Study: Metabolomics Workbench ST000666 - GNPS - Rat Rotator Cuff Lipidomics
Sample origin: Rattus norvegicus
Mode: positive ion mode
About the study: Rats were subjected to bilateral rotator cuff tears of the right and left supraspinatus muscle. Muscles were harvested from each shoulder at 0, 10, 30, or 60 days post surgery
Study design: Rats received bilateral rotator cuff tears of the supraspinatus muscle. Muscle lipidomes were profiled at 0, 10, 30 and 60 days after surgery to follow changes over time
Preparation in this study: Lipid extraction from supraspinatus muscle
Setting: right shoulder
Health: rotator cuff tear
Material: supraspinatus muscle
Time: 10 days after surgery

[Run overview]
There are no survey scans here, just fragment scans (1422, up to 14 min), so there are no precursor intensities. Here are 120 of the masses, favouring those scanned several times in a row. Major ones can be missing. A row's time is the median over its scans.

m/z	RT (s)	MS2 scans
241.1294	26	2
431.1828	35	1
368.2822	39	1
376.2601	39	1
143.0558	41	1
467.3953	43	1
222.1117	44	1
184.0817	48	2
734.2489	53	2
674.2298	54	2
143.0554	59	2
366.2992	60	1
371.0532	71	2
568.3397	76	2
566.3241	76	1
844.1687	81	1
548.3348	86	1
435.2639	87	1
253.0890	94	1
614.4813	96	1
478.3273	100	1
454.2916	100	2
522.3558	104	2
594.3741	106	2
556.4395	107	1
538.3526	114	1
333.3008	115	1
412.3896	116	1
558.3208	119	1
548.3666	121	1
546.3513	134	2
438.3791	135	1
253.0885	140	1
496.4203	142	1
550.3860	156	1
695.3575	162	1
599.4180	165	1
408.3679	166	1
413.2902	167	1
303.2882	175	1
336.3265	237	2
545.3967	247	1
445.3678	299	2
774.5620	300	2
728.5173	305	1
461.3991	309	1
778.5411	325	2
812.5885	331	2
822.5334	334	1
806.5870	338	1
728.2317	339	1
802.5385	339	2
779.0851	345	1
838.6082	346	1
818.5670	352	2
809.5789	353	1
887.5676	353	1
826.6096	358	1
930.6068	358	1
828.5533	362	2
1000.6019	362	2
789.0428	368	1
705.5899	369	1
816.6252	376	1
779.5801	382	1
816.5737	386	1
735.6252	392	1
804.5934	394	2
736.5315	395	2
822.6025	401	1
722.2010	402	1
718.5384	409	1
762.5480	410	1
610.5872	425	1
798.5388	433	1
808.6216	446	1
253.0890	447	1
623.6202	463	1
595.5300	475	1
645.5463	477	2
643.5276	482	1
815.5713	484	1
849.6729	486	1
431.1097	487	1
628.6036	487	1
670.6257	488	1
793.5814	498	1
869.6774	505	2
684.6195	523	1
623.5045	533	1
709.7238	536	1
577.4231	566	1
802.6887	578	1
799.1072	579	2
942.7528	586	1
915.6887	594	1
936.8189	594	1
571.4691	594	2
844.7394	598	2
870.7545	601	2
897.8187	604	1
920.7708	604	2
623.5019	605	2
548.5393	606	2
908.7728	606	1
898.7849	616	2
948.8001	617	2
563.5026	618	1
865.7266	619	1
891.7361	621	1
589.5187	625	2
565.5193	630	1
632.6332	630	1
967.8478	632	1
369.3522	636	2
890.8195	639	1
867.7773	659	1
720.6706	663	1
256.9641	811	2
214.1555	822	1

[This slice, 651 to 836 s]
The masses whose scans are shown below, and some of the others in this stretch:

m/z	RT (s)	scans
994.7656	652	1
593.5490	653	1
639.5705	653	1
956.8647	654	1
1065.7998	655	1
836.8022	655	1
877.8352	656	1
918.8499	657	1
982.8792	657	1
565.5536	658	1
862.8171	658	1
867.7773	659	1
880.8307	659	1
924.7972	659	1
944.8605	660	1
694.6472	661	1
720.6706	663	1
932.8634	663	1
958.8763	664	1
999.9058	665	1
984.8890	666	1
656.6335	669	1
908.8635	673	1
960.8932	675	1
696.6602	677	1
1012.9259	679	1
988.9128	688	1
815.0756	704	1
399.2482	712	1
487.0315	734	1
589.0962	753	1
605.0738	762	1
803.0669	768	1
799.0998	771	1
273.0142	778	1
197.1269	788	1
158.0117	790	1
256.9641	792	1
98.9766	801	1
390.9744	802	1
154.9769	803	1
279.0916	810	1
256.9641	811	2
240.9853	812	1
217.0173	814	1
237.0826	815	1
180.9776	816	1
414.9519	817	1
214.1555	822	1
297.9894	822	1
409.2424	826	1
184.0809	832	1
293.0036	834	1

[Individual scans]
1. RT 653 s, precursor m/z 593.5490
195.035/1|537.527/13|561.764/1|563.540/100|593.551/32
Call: Reads as inorganic or metal-containing ion.

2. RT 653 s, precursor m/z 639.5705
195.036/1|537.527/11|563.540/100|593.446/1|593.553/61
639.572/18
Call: Candidate ion formulas, none certain: C38H75N2O5+ 0.14.

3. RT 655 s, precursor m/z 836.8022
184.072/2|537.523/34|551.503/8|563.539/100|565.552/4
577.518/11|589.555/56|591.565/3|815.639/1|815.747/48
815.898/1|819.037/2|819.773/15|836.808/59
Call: Best ion formula, uncertain: C53H106NO5+.
Peaks: 537.523 C35H69O3+ | 551.503 C35H67O4+ | 563.539 C37H71O3+ | 565.552 C37H73O3+ | 836.808 C53H106NO5+ (precursor)

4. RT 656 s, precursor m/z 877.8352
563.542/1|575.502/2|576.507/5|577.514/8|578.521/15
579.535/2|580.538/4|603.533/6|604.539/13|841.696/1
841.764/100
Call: Best ion formula, uncertain: C55H109N2O5+. This ion alone may not settle the call.

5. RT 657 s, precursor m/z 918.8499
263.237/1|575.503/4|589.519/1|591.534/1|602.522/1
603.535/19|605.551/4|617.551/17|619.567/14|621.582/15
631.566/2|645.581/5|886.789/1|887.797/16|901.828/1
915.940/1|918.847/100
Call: Composition C58H112NO6+; not identified further.
Peaks: 575.503 C37H67O4+ | 589.519 C38H69O4+ | 591.534 C38H71O4+ | 603.535 C39H71O4+ | 605.551 C39H73O4+ | 617.551 C40H73O4+ | 619.567 C40H75O4+ | 621.582 C40H77O4+ | 631.566 C41H75O4+ | 645.581 C42H77O4+ | 901.828 C58H109O6+ (loss of NH3) | 918.847 C58H112NO6+ (precursor)

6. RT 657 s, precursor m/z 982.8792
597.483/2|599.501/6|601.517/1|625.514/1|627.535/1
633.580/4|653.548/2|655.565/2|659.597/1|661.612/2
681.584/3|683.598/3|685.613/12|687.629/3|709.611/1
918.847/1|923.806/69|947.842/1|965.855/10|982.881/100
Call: Best ion formula, uncertain: C63H116NO6+.
Peaks: 599.501 C39H67O4+ | 633.580 C41H77O4+ | 681.584 C45H77O4+ | 683.598 C45H79O4+ | 685.613 C45H81O4+ | 687.629 C45H83O4+ | 923.806 C60H107O6+ (loss of C3H9N) | 965.855 C63H113O6+ (loss of NH3) | 982.881 C63H116NO6+ (precursor)

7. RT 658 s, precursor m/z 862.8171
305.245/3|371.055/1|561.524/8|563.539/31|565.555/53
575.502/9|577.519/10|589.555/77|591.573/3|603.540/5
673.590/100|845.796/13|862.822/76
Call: Composition C55H108NO5+; not identified further.
Peaks: 561.524 C37H69O3+ | 563.539 C37H71O3+ | 565.555 C37H73O3+ | 577.519 C37H69O4+ | 589.555 C39H73O3+ | 845.796 C55H105O5+ (loss of NH3) | 862.822 C55H108NO5+ (precursor)

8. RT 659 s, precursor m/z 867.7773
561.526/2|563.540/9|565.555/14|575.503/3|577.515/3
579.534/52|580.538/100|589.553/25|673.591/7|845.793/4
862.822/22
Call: Best ion formula, uncertain: C55H104NaO5+. This ion alone may not settle the call.

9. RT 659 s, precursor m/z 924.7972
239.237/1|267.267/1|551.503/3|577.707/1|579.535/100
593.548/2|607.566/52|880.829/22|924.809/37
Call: Best ion formula, uncertain: C59H106NO6+.
Peaks: 579.535 C37H71O4+ | 607.566 C39H75O4+ | 924.809 C59H106NO6+ (precursor)

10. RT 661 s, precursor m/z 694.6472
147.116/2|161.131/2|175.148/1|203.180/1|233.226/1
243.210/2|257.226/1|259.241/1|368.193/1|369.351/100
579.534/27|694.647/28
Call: Fragments are those of a cholesteryl ester. Mass fits CE 20:2, C47H80O2, as [M+NH4]+. The chain is known only by its carbons and double bonds.
Peaks: 369.351 C27H45+ | 694.647 C47H84NO2+ (precursor)

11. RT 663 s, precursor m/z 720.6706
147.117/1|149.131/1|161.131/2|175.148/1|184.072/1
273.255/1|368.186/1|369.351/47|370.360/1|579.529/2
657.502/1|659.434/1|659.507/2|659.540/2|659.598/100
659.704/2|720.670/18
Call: Best ion formula, uncertain: C49H86NO2+. This scan alone may not settle the call.
Peaks: 369.351 C27H45+ | 659.598 C46H77NO+• | 720.670 C49H86NO2+ (precursor)

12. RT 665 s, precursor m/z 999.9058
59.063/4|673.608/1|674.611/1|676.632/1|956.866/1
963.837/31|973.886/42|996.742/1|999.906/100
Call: Composition C63H119N2O6+; not identified further. This ion alone may not settle the call.
Peaks: 973.886 C61H117N2O6+ (loss of C2H2) | 999.906 C63H119N2O6+ (precursor)

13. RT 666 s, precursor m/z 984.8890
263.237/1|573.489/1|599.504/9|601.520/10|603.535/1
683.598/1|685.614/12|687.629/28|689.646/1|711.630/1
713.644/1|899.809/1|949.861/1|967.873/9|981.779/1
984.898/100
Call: Ion C63H118NO6+, likely [M+NH4]+ of C63H114O6; structure open.
Peaks: 599.504 C39H67O4+ | 601.520 C39H69O4+ | 683.598 C45H79O4+ | 685.614 C45H81O4+ | 687.629 C45H83O4+ | 689.646 C45H85O4+ | 967.873 C63H115O6+ (loss of NH3) | 984.898 C63H118NO6+ (precursor)

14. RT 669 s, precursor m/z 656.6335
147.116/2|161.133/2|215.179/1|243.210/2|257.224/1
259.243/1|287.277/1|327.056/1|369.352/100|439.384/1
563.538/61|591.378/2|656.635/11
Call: Level 3: CE 17:0 | C44H78O2 | [M+NH4]+. Branching and the place of the chain on the backbone are not determined.
Peaks: 369.352 C27H45+ | 656.635 C44H82NO2+ (precursor)

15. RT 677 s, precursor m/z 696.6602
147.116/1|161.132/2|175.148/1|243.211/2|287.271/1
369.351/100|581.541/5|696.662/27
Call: Tentatively the lipid CE 20:1 (C47H82O2, [M+NH4]+).
Peaks: 369.351 C27H45+ | 696.662 C47H86NO2+ (precursor)

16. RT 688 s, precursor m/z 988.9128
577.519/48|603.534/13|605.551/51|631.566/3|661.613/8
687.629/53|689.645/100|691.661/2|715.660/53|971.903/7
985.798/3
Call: Best ion formula, uncertain: C63H120NO6+. What was isolated is the M+2 isotope of that ion.

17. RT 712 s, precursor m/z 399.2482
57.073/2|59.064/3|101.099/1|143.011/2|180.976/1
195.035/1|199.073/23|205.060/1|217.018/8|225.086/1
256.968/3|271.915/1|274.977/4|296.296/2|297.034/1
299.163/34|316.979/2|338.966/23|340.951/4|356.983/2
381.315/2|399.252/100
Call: Tri(butoxyethyl)phosphate, CCCCOCCOP(=O)(OCCOCCCC)OCCOCCCC or a close isomer (C18H39O7P, [M+H]+).
Chance of each structure for C18H39O7P [M+H]+: Tri(butoxyethyl)phosphate, CCCCOCCOP(=O)(OCCOCCCC)OCCOCCCC: 47% | none of these: 53%
Peaks: 143.011 C2H8O5P+ | 199.073 C6H16O5P+ | 299.163 C12H28O6P+ (loss of C6H12O) | 399.252 C18H40O7P+ (precursor)

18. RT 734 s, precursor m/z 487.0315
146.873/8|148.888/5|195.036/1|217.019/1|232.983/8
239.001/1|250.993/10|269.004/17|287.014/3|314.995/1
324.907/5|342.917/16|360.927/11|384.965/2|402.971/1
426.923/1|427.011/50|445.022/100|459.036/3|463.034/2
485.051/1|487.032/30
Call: Mass differences fit C2H2O to 445.022, C2H4O2 to 427.011.

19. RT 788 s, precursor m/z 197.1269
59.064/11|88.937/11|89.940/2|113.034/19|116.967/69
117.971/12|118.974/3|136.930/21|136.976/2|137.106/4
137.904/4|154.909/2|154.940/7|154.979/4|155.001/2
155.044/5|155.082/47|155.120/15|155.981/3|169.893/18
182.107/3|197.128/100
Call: Ion C10H17N2O2+, likely [M+H]+ of C10H16N2O2; structure open.

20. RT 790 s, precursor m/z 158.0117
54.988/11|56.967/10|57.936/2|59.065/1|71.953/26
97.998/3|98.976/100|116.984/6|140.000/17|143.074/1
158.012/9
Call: Reads as inorganic or metal-containing ion.

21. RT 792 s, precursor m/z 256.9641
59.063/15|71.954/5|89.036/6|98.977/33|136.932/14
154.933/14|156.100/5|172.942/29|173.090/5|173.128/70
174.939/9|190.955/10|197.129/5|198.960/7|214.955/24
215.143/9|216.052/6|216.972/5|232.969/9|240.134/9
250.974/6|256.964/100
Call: Reads as inorganic or metal-containing ion.

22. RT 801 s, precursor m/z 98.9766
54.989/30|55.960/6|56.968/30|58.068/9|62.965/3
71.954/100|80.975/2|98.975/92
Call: Reads as inorganic or metal-containing ion.

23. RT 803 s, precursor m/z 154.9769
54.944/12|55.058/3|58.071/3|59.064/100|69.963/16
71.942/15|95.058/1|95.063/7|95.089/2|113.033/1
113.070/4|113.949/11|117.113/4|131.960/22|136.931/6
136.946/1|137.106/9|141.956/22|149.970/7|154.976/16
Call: Reads as inorganic or metal-containing ion.

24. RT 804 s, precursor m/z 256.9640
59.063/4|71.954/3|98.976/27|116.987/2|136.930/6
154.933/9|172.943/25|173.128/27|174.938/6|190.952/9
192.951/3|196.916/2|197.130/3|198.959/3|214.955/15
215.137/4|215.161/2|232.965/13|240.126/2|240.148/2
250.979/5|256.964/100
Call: Reads as inorganic or metal-containing ion.

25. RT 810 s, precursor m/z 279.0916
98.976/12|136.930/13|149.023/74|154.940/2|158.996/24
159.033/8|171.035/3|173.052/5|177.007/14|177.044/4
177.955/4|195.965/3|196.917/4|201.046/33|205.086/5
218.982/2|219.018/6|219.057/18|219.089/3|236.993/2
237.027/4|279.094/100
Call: Composition C18H16OP+; not identified further. Some main peaks are unassigned, so the spectrum may be mixed.

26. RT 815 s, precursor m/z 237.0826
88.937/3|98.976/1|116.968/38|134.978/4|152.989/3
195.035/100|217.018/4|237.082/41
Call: Reads as inorganic or metal-containing ion.

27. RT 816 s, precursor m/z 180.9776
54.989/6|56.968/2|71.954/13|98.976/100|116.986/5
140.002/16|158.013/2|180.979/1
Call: Reads as inorganic or metal-containing ion.

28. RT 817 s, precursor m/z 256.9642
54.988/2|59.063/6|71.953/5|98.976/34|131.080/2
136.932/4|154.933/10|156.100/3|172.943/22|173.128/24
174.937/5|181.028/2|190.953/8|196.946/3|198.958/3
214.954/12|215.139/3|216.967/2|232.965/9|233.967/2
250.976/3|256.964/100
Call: Reads as inorganic or metal-containing ion.

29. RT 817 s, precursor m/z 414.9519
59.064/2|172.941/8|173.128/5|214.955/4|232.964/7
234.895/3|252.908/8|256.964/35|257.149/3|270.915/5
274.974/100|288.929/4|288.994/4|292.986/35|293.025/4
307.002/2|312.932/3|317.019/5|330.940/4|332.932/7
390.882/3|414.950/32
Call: Reads as inorganic or metal-containing ion.

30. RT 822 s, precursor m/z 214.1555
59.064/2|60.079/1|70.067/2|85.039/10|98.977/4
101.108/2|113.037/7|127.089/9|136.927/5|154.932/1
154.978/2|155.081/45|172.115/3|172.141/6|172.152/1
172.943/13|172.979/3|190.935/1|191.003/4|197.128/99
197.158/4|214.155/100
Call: Ion C10H20N3O2+, likely [M+H]+ of C10H19N3O2; structure open. This scan alone may not settle the call.
Peaks: 85.039 C3H5N2O+ (loss of C7H15NO) | 155.081 C7H11N2O2+ (loss of C3H9N) | 197.128 C10H17N2O2+ (loss of NH3) | 214.155 C10H20N3O2+ (precursor)

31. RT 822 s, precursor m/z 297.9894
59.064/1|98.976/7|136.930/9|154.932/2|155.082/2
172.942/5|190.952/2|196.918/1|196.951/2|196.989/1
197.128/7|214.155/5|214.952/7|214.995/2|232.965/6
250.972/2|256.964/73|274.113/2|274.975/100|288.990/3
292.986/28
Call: Reads as inorganic or metal-containing ion.

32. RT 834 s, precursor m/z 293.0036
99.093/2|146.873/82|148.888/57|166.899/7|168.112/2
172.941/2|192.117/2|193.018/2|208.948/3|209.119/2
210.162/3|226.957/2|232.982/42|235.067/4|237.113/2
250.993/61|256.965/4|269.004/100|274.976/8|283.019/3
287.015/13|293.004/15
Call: Mass differences fit C2H2O to 250.993, C2H4O2 to 232.982.

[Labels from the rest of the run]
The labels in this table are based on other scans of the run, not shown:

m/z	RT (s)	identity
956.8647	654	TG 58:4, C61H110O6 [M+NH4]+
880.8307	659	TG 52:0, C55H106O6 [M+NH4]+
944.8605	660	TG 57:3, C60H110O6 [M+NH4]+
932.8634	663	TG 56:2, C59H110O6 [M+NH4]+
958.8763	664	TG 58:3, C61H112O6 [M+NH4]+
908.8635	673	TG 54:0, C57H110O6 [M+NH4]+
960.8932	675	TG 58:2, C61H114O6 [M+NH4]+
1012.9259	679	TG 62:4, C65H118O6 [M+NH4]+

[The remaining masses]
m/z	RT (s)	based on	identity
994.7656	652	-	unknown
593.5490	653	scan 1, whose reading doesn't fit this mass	unknown
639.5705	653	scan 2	unknown
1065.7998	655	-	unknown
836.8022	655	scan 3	tentatively C53H106NO5+
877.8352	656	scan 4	tentatively C55H109N2O5+
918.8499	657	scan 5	C58H112NO6+
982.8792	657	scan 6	tentatively C63H116NO6+
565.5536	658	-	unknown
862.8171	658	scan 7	C55H108NO5+
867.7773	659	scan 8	tentatively C55H104NaO5+
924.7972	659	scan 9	tentatively C59H106NO6+
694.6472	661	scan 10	CE 20:2, C47H80O2 [M+NH4]+
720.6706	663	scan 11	tentatively C49H86NO2+
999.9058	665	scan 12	probably C63H119N2O6+
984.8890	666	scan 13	probably C63H114O6 [M+NH4]+
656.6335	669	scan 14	CE 17:0, C44H78O2 [M+NH4]+
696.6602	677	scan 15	tentatively CE 20:1, C47H82O2 [M+NH4]+
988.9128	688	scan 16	perhaps an isotope peak of C63H120NO6+
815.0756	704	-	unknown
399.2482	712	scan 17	Tri(butoxyethyl)phosphate or an isomer, C18H39O7P [M+H]+, usually a lab contaminant
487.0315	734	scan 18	unknown
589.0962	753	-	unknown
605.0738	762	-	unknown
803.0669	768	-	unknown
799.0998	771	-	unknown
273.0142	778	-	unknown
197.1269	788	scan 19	probably C10H16N2O2 [M+H]+
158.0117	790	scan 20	probably an inorganic or metal-containing ion
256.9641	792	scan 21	probably an inorganic or metal-containing ion
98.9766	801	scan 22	probably an inorganic or metal-containing ion
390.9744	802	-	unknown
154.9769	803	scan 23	probably an inorganic or metal-containing ion
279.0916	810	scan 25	probably C18H16OP+ (the spectrum may be mixed)
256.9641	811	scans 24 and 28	probably an inorganic or metal-containing ion
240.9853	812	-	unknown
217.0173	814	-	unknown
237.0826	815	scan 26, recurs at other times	probably an inorganic or metal-containing ion (perhaps background, or a peak's tail)
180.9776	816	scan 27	probably an inorganic or metal-containing ion
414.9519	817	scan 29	probably an inorganic or metal-containing ion
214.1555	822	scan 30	probably C10H19N3O2 [M+H]+
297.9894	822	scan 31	probably an inorganic or metal-containing ion
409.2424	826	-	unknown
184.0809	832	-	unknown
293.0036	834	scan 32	unknown